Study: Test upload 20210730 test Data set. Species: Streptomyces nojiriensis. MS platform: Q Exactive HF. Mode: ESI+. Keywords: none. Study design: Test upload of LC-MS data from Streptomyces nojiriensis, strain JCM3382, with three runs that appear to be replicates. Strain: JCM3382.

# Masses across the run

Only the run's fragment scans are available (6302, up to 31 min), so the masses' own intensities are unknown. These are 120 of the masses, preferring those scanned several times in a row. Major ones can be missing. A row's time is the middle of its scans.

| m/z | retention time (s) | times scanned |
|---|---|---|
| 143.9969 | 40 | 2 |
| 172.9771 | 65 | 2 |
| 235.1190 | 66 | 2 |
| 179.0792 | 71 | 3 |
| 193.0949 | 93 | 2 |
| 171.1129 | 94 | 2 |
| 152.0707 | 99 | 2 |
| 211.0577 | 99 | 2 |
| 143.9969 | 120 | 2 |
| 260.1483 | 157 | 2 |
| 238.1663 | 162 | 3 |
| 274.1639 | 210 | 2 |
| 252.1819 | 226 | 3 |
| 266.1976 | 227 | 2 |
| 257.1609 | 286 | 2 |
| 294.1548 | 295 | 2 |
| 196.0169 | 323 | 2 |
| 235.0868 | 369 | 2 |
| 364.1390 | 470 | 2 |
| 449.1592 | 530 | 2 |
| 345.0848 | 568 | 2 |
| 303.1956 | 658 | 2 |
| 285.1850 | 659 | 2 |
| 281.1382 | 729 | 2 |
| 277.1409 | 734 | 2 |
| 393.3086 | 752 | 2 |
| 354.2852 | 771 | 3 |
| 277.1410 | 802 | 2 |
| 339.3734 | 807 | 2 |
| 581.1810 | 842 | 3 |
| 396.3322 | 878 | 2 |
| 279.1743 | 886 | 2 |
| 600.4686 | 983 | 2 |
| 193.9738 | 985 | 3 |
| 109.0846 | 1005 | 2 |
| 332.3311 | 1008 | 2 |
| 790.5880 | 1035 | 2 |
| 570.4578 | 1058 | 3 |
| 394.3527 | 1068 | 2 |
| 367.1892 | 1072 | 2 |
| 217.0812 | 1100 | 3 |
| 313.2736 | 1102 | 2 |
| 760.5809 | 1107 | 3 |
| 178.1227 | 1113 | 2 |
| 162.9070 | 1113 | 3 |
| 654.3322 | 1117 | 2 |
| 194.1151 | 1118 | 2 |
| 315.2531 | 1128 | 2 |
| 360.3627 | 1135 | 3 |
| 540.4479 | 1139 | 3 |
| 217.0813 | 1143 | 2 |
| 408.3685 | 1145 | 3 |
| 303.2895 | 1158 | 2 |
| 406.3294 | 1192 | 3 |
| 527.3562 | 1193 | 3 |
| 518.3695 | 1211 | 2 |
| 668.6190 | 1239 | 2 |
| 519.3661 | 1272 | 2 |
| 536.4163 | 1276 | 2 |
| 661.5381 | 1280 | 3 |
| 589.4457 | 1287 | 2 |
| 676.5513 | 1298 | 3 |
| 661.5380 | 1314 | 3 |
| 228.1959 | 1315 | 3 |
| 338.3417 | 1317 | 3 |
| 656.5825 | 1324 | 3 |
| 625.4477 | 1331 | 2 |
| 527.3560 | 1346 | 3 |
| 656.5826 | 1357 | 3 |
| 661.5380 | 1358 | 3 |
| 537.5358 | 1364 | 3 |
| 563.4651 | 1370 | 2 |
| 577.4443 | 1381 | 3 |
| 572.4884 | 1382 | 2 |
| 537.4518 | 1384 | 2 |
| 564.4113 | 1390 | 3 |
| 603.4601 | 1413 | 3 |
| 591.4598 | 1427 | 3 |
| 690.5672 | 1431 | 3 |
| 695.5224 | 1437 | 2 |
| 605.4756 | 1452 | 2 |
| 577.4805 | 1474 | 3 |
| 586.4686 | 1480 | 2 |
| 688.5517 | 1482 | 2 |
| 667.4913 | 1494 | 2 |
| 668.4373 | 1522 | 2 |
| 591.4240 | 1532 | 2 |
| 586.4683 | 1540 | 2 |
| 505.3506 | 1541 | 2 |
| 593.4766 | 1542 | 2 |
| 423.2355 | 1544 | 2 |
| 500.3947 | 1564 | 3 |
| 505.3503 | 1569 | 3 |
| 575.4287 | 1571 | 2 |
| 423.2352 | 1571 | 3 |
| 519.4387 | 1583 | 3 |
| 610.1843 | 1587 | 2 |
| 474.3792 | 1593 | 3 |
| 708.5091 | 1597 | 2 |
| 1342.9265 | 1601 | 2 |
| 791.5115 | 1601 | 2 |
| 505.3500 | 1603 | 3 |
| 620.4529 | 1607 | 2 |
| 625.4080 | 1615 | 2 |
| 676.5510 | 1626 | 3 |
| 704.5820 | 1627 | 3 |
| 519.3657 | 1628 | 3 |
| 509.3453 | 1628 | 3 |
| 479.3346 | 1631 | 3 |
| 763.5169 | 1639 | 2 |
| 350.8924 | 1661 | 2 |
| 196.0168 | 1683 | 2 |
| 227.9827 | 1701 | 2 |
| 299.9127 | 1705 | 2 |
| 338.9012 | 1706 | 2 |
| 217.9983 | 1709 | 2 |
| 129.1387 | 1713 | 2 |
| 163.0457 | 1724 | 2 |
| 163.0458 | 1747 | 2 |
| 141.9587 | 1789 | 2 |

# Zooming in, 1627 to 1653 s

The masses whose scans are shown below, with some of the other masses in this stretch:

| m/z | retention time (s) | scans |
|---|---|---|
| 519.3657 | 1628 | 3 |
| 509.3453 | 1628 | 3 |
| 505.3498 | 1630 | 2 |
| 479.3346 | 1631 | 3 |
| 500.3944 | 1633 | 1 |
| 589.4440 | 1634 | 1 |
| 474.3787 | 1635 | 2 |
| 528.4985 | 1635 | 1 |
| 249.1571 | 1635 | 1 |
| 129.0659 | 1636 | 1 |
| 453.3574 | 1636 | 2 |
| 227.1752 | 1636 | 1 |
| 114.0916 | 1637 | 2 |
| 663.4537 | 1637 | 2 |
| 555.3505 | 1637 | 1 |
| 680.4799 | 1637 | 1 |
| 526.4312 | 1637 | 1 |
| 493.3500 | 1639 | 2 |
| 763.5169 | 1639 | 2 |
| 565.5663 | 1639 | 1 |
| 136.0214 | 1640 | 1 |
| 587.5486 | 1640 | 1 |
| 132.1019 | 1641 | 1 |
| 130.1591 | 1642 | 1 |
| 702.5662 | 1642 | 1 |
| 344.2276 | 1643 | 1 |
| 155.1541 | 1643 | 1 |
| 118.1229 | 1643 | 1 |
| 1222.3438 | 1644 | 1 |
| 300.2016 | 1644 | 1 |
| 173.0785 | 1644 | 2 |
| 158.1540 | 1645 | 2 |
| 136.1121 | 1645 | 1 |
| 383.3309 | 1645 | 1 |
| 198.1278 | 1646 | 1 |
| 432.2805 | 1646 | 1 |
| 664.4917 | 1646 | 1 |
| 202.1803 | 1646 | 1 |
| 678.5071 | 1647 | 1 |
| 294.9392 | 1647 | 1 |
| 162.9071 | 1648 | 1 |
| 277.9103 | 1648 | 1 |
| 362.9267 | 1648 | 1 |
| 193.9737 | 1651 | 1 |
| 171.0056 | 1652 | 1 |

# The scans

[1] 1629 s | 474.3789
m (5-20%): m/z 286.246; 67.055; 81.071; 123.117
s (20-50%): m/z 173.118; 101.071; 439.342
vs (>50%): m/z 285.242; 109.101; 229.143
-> The ion is C26H52NO6+. Estimated probability 1.00. Class: Glycerolipids.
Peak formulas, by exact mass:
- 439.342 C26H47O5+
- 229.143 C12H21O4+
- 173.118 C9H17O3+
- 123.117 C9H15+
- 109.101 C8H13+
- 81.071 C6H9+
- 67.055 C5H7+

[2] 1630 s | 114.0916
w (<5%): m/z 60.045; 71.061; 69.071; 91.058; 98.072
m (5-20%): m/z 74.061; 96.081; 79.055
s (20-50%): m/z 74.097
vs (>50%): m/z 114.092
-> Best ion formula, uncertain: C6H12NO+. Estimated probability 0.84.
Peak formulas, by exact mass:
- 114.092 precursor
- 96.081 C6H10N+
- 79.055 C6H7+
- 74.061 C3H8NO+
- 69.071 C5H9+
- 60.045 C2H6NO+

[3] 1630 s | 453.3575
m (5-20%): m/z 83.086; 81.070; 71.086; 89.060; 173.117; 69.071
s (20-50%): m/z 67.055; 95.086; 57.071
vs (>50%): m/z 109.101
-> Low-mass fragments fit 173.117 C9H17O3+, 109.101 C8H13+, 95.086 C7H11+, 89.060 C4H9O2+, 83.086 C6H11+, 81.070 C6H9+. Possible markers: 89.060 (polyethylene glycol unit).

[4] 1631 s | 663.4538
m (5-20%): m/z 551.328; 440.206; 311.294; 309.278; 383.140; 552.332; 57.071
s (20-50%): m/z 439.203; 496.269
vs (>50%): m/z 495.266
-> [M+H]+ of C42H63O4P, probably Tris(2,4-di-tert-butylphenyl)phosphate, CC(C)(C)c1ccc(OP(=O)(Oc2ccc(C(C)(C)C)cc2C(C)(C)C)Oc2ccc(C(C)(C)C)cc2C(C)(C)C)c(C(C)(C)C)c1. Estimated probability 0.82. Class: Organic phosphoric acids and derivatives.
Peak formulas, by exact mass:
- 495.266 C30H40O4P+
- 439.203 C26H32O4P+
- 57.071 C4H9+ (*C(C)(C)C)
Chance of each structure for C42H63O4P [M+H]+:
- 0.82 Tris(2,4-di-tert-butylphenyl)phosphate, CC(C)(C)c1ccc(OP(=O)(Oc2ccc(C(C)(C)C)cc2C(C)(C)C)Oc2ccc(C(C)(C)C)cc2C(C)(C)C)c(C(C)(C)C)c1
- 0.18 not listed

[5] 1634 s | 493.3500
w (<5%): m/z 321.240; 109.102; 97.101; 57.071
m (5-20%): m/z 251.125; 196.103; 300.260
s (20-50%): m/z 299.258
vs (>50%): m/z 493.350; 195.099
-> Best ion formula, uncertain: C27H50NaO6+.
Peak formulas, by exact mass:
- 493.350 precursor
- 321.240 C18H34NaO3+
- 195.099 C9H16NaO3+

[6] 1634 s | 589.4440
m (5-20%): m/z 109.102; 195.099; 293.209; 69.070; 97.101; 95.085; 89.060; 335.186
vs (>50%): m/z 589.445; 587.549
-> Low-mass fragments fit 109.102 C8H13+, 95.085 C7H11+, 89.060 C4H9O2+, 69.070 C5H9+.

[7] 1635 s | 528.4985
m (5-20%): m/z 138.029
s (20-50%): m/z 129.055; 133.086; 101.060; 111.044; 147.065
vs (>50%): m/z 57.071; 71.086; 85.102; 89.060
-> Likely formula C32H62O4 ([M+NH4]+, ion C32H66NO4+). Estimated probability 0.93. Class: Fatty Acyls.
Peak formulas, by exact mass:
- 147.065 C6H11O4+
- 129.055 C6H9O3+
- 111.044 C6H7O2+
- 101.060 C5H9O2+
- 85.102 C6H13+
- 71.086 C5H11+
- 57.071 C4H9+
Chance of each structure for C32H62O4 [M+NH4]+:
- 0.17 bis(11-methyldodecyl) hexanedioate, CC(C)CCCCCCCCCCOC(=O)CCCCC(=O)OCCCCCCCCCCC(C)C
- 0.06 ditridecyl hexanedioate, CCCCCCCCCCCCCOC(=O)CCCCC(=O)OCCCCCCCCCCCCC
- 0.04 bis(3-butylnonyl) hexanedioate, CCCCCCC(CCCC)CCOC(=O)CCCCC(=O)OCCC(CCCC)CCCCCC
- 0.73 not listed

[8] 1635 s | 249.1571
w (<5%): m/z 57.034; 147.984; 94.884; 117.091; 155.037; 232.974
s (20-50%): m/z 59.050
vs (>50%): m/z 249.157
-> Low-mass fragments fit 117.091 C6H13O2+, 57.034 C3H5O+.

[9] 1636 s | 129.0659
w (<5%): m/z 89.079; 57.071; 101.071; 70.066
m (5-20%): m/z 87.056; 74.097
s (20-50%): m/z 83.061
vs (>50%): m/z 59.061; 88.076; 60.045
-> The ion is C5H9N2O2+. Estimated probability 0.99.
Peak formulas, by exact mass:
- 101.071 C4H9N2O+
- 87.056 C3H7N2O+
- 83.061 C4H7N2+
- 60.045 C2H6NO+
- 59.061 C2H7N2+
- 57.071 C4H9+

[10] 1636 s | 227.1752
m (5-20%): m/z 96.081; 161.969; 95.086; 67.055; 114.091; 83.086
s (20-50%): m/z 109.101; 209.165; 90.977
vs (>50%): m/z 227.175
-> Best ion formula, uncertain: C12H23N2O2+. Estimated probability 0.57.
Peak formulas, by exact mass:
- 227.175 precursor
- 209.165 C12H21N2O+
- 114.091 C6H12NO+
- 109.101 C8H13+
- 96.081 C6H10N+
- 95.086 C7H11+
- 83.086 C6H11+
- 67.055 C5H7+

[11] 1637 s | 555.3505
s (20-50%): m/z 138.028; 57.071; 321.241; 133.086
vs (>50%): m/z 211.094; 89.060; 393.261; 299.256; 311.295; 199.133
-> Best ion formula, uncertain: C26H47N6O7+. This spectrum alone may not be enough to confirm it. Estimated probability 0.76.
Peak formulas, by exact mass:
- 321.241 C16H29N6O+
- 311.295 C20H39O2+
- 299.256 C14H31N6O+
- 211.094 C7H11N6O2+
- 199.133 C11H19O3+
- 57.071 C4H9+

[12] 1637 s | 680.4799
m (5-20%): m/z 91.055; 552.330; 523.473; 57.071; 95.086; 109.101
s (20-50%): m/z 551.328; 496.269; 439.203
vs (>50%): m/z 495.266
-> Tentatively Tris(2,4-di-tert-butylphenyl)phosphate, CC(C)(C)c1ccc(OP(=O)(Oc2ccc(C(C)(C)C)cc2C(C)(C)C)Oc2ccc(C(C)(C)C)cc2C(C)(C)C)c(C(C)(C)C)c1 or a related isomer (C42H63O4P, [M+NH4]+). Estimated probability 0.53.
Peak formulas, by exact mass:
- 495.266 C30H40O4P+
- 439.203 C26H32O4P+
- 109.101 C8H13+
- 95.086 C7H11+
- 91.055 C7H7+
- 57.071 C4H9+
Chance of each structure for C42H63O4P [M+NH4]+:
- 0.07 Tris(2,4-di-tert-butylphenyl)phosphate, CC(C)(C)c1ccc(OP(=O)(Oc2ccc(C(C)(C)C)cc2C(C)(C)C)Oc2ccc(C(C)(C)C)cc2C(C)(C)C)c(C(C)(C)C)c1
- 0.03 tris(3,5-ditert-butylphenyl) phosphate, CC(C)(C)c1cc(OP(=O)(Oc2cc(C(C)(C)C)cc(C(C)(C)C)c2)Oc2cc(C(C)(C)C)cc(C(C)(C)C)c2)cc(C(C)(C)C)c1
- 0.90 not listed

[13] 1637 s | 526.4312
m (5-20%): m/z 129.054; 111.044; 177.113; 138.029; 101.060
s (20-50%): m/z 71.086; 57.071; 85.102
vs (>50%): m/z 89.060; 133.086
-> Tentatively CCCCCCCCCCCCCOCCOCCOCCOCCOCCOCCOCCO or a related isomer (C27H56O8, [M+NH4]+). Estimated probability 0.52. Class: Organooxygen compounds.
Peak formulas, by exact mass:
- 129.054 C6H9O3+
- 111.044 C6H7O2+
- 101.060 C5H9O2+
- 85.102 C6H13+
- 71.086 C5H11+
- 57.071 C4H9+
Chance of each structure for C27H56O8 [M+NH4]+:
- 0.39 CCCCCCCCCCCCCOCCOCCOCCOCCOCCOCCOCCO
- 0.04 CC(C)CCCCCCCCCCOCCOCCOCCOCCOCCOCCOCCO
- 0.57 not listed

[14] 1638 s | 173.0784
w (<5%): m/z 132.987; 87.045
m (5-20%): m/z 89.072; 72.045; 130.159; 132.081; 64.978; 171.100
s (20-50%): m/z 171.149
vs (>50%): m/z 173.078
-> Unknown.

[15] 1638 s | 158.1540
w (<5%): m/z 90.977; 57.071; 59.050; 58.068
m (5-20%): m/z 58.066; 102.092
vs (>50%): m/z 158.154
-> Likely formula C9H19NO ([M+H]+, ion C9H20NO+). Estimated probability 0.93.
Peak formulas, by exact mass:
- 158.154 precursor
- 102.092 C5H12NO+
- 59.050 C3H7O+
- 58.066 C3H8N+
- 57.071 C4H9+
Chance of each structure for C9H19NO [M+H]+:
- 0.23 2,2,6,6-Tetramethyl-4-piperidinol, CC1(C)CC(O)CC(C)(C)N1
- 0.77 not listed

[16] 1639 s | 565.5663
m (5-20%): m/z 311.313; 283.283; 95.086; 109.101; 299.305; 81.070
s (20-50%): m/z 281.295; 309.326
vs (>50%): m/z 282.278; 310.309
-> The ion is C36H73N2O2+.

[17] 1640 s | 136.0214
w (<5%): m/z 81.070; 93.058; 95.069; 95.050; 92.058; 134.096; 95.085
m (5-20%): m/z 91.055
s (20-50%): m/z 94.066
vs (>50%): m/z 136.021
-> Best ion formula, uncertain: C7H6NS+.

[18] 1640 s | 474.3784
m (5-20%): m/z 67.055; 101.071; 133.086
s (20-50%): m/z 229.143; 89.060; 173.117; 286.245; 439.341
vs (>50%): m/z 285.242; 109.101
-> The ion is C26H52NO6+. Estimated probability 1.00. Class: Glycerolipids.
Peak formulas, by exact mass:
- 229.143 C12H21O4+
- 173.117 C9H17O3+
- 109.101 C8H13+
- 67.055 C5H7+

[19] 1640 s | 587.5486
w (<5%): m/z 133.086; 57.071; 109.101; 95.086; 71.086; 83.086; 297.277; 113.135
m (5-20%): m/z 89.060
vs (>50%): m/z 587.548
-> Tentatively N-[2-(hexadecanoylamino)ethyl]octadecanamide, CCCCCCCCCCCCCCCCCC(=O)NCCNC(=O)CCCCCCCCCCCCCCC or a related isomer (C36H72N2O2, [M+Na]+). This ion alone may not settle the call. Estimated probability 0.69.
Peak formulas, by exact mass:
- 587.548 precursor
- 109.101 C8H13+
- 95.086 C7H11+
- 83.086 C6H11+
- 71.086 C5H11+
- 57.071 C4H9+

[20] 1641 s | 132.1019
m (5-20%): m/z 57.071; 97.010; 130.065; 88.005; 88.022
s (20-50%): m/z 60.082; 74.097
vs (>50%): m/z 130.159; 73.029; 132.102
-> The ion is C6H14NO2+. May be an in-source fragment. Estimated probability 0.96.
Peak formulas, by exact mass:
- 132.102 precursor
- 74.097 C4H12N+
- 73.029 C3H5O2+
- 60.082 C3H10N+
- 57.071 C4H9+

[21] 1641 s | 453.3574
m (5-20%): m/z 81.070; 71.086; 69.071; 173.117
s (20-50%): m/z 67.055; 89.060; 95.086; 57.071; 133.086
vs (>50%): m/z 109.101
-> Low-mass fragments fit 173.117 C9H17O3+, 133.086 C6H13O3+, 109.101 C8H13+, 95.086 C7H11+, 89.060 C4H9O2+, 81.070 C6H9+, 69.071 C5H9+. Possible markers: 133.086 (polyethylene glycol unit), 89.060 (polyethylene glycol unit).

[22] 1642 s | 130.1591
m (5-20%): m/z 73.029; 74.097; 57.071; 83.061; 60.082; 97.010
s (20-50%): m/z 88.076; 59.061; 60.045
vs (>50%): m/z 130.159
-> Best ion formula, uncertain: C8H20N+.

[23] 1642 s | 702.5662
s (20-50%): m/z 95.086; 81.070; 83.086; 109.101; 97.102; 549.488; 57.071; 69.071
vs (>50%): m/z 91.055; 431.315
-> Likely formula C43H72O6 ([M+NH4]+, ion C43H76NO6+). Estimated probability 0.77.
Peak formulas, by exact mass:
- 549.488 C35H65O4+
- 109.101 C8H13+
- 97.102 C7H13+
- 95.086 C7H11+
- 91.055 C7H7+
- 83.086 C6H11+
- 81.070 C6H9+
- 69.071 C5H9+
- 57.071 C4H9+

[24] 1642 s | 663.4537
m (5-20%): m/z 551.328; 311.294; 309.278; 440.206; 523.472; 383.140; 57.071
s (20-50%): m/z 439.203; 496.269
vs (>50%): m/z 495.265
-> The ion is C42H64O4P+.

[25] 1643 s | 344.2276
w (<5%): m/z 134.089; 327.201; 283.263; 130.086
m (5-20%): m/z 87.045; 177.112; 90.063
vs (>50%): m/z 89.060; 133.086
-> C14H30O8, seen as [M+NH4]+; assigned to heptaethylene glycol, OCCOCCOCCOCCOCCOCCOCCO. Estimated probability 0.95. Class: Organooxygen compounds.
Peak formulas, by exact mass:
- 177.112 C8H17O4+ (*CCOCCOCCOCCO)
- 133.086 C6H13O3+ (*CCOCCOCCO)
- 89.060 C4H9O2+ (*CCOCCO)
- 87.045 C4H7O2+
Chance of each structure for C14H30O8 [M+NH4]+:
- 0.95 heptaethylene glycol, OCCOCCOCCOCCOCCOCCOCCO
- 0.05 not listed

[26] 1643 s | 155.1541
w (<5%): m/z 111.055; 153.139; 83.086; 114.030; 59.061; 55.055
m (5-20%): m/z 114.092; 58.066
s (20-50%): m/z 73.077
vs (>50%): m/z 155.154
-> The ion is C9H19N2+. Estimated probability 0.99.
Peak formulas, by exact mass:
- 155.154 precursor
- 83.086 C6H11+
- 73.077 C3H9N2+
- 59.061 C2H7N2+
- 58.066 C3H8N+
- 55.055 C4H7+
Chance of each structure for C9H18N2 [M+H]+:
- 0.13 N'-cyclohexyl-N,N-dimethylmethanimidamide, CN(C)C=NC1CCCCC1
- 0.11 N'-cyclohexylpropanimidamide, CCC(N)=NC1CCCCC1
- 0.03 N-cyclohexyl-N-methylethanimidamide, CC(=N)N(C)C1CCCCC1
- 0.73 not listed

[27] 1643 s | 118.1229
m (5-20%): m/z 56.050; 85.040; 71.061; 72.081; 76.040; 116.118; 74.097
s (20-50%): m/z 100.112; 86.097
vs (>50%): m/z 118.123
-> Best ion formula, uncertain: C6H16NO+. Estimated probability 0.51.
Peak formulas, by exact mass:
- 118.123 precursor
- 100.112 C6H14N+
- 86.097 C5H12N+
- 74.097 C4H12N+
- 72.081 C4H10N+
- 56.050 C3H6N+
Chance of each structure for C6H15NO [M+H]+:
- 0.05 hexyl(oxido)azanium, CCCCCC[NH2+][O-]
- 0.05 N-propylpropan-1-amine oxide, CCC[NH+]([O-])CCC
- 0.90 not listed

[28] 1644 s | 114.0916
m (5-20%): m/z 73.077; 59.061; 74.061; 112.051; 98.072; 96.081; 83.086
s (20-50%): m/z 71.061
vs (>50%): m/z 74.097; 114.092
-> Best ion formula, uncertain: C6H12NO+. Estimated probability 0.84.
Peak formulas, by exact mass:
- 114.092 precursor
- 96.081 C6H10N+
- 74.061 C3H8NO+

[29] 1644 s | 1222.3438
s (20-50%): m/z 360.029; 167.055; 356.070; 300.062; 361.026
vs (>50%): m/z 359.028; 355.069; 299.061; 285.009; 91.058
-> Reads as siloxane background ion. Estimated probability 0.95.

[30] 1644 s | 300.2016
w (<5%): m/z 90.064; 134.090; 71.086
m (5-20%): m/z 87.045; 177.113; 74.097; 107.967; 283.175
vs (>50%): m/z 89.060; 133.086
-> [M+NH4]+ of C12H26O7; probably Hexaethylene glycol, OCCOCCOCCOCCOCCOCCO or a near isomer. Estimated probability 0.76.
Peak formulas, by exact mass:
- 283.175 C12H27O7+
- 133.086 C6H13O3+
- 89.060 C4H9O2+
- 87.045 C4H7O2+
Chance of each structure for C12H26O7 [M+NH4]+:
- 0.47 Hexaethylene glycol, OCCOCCOCCOCCOCCOCCO
- 0.53 not listed

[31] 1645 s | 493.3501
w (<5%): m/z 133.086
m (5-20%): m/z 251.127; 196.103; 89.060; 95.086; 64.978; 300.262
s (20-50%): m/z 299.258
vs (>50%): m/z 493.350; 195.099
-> Best ion formula, uncertain: C27H50NaO6+.
Peak formulas, by exact mass:
- 493.350 precursor
- 299.258 C18H35O3+
- 251.127 C12H20NaO4+
- 195.099 C9H16NaO3+
- 95.086 C7H11+

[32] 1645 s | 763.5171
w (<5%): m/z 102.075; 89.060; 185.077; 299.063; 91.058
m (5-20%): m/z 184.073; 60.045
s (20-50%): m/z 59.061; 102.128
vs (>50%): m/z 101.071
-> Low-mass fragments fit 102.128 C6H16N+, 101.071 C4H9N2O+.

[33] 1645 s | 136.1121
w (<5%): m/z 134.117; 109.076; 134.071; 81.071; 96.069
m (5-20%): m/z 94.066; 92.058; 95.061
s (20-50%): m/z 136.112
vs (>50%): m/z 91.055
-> The ion is C9H14N+. Estimated probability 1.00. Class: Benzene and substituted derivatives.
Peak formulas, by exact mass:
- 136.112 precursor
- 94.066 C6H8N+
- 91.055 C7H7+

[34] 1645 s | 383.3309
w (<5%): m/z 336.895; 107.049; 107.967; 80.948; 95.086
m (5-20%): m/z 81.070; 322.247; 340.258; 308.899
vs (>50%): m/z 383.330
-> The ion is C27H43O+. Estimated probability 0.97. Class: Steroids and steroid derivatives.
Peak formulas, by exact mass:
- 383.330 precursor
- 107.049 C7H7O+
- 95.086 C7H11+
- 81.070 C6H9+

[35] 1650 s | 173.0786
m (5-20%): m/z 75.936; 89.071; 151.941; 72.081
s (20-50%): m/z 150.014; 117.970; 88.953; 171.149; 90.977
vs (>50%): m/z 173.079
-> Not annotated.

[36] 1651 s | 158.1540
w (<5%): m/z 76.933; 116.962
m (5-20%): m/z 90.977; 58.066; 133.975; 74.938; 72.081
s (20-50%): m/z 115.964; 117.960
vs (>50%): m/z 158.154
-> Best ion formula, uncertain: C9H20NO+.

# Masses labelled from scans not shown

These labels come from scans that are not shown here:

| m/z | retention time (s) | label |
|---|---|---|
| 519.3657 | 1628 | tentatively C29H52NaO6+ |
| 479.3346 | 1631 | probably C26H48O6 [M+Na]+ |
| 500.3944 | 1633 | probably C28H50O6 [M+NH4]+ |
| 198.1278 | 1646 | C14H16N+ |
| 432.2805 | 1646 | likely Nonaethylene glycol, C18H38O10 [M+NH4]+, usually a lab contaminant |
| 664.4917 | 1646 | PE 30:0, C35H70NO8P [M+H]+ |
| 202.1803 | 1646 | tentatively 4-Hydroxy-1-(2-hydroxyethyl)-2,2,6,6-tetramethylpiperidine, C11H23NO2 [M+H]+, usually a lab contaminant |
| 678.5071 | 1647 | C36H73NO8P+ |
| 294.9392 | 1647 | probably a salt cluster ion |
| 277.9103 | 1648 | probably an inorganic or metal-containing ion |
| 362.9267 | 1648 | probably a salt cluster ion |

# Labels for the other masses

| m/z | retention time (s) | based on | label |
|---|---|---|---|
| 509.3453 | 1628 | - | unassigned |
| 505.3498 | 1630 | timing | probably [M+Na]+ of the molecule that gives 500.3944 (C28H50O6) |
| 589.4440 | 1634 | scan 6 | unassigned |
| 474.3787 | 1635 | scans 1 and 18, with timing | probably [M+NH4]+ of the molecule that gives 479.3346 (C26H48O6) |
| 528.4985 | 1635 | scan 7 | probably C32H62O4 [M+NH4]+ |
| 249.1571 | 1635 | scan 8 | unassigned |
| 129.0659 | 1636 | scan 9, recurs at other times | C5H9N2O2+ (perhaps background, or a peak's tail) |
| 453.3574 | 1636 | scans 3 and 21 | unassigned |
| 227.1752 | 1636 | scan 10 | tentatively C12H23N2O2+ |
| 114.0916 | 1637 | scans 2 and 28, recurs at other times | tentatively C6H12NO+ (perhaps background, or a peak's tail) |
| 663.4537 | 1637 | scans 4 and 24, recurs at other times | likely Tris(2,4-di-tert-butylphenyl)phosphate, C42H63O4P [M+H]+, usually a lab contaminant (perhaps background, or a peak's tail) |
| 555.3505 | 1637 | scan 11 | tentatively C26H47N6O7+ |
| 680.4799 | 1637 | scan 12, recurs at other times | tentatively Tris(2,4-di-tert-butylphenyl)phosphate or an isomer, C42H63O4P [M+NH4]+, usually a lab contaminant (perhaps background, or a peak's tail) |
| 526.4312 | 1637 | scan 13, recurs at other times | tentatively CCCCCCCCCCCCCOCCOCCOCCOCCOCCOCCOCCO or an isomer, C27H56O8 [M+NH4]+, usually a lab contaminant (perhaps background, or a peak's tail) |
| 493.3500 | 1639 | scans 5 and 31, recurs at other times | tentatively C27H50NaO6+ (perhaps background, or a peak's tail) |
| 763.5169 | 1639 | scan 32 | unassigned |
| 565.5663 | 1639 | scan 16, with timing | probably [M+H]+ of the molecule that gives 587.5486 (tentatively N-[2-(hexadecanoylamino)ethyl]octadecanamide or an isomer), usually a lab contaminant |
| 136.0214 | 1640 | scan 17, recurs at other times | tentatively C7H6NS+ (perhaps background, or a peak's tail) |
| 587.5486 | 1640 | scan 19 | tentatively N-[2-(hexadecanoylamino)ethyl]octadecanamide or an isomer, C36H72N2O2 [M+Na]+, usually a lab contaminant |
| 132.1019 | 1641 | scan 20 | C6H14NO2+ |
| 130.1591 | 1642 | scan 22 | tentatively C8H20N+ |
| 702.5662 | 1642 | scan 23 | probably C43H72O6 [M+NH4]+ |
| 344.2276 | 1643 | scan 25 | heptaethylene glycol, C14H30O8 [M+NH4]+, usually a lab contaminant |
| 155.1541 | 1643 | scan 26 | C9H19N2+ |
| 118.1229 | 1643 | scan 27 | tentatively C6H16NO+ |
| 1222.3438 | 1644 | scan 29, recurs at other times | probably a siloxane background ion (perhaps background, or a peak's tail) |
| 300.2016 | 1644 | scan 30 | likely Hexaethylene glycol or an isomer, C12H26O7 [M+NH4]+, usually a lab contaminant |
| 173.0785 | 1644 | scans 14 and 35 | unassigned |
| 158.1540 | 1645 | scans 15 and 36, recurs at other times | probably C9H19NO [M+H]+ (perhaps background, or a peak's tail) |
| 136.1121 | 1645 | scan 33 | C9H14N+ |
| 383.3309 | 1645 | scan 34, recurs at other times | C27H43O+ (perhaps background, or a peak's tail) |
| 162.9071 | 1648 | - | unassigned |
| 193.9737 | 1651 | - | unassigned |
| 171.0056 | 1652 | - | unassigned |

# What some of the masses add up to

- At 1631 s, 2 masses probably come from one molecule, C26H48O6: 479.3346 [M+Na]+ and 474.3787 [M+NH4]+.
- At 1633 s, 2 masses probably come from one molecule, C28H50O6: 500.3944 [M+NH4]+ and 505.3498 [M+Na]+.
- At 1640 s, 2 masses probably come from one molecule, tentatively N-[2-(hexadecanoylamino)ethyl]octadecanamide or an isomer (C36H72N2O2), usually a lab contaminant: 587.5486 [M+Na]+ and 565.5663 [M+H]+.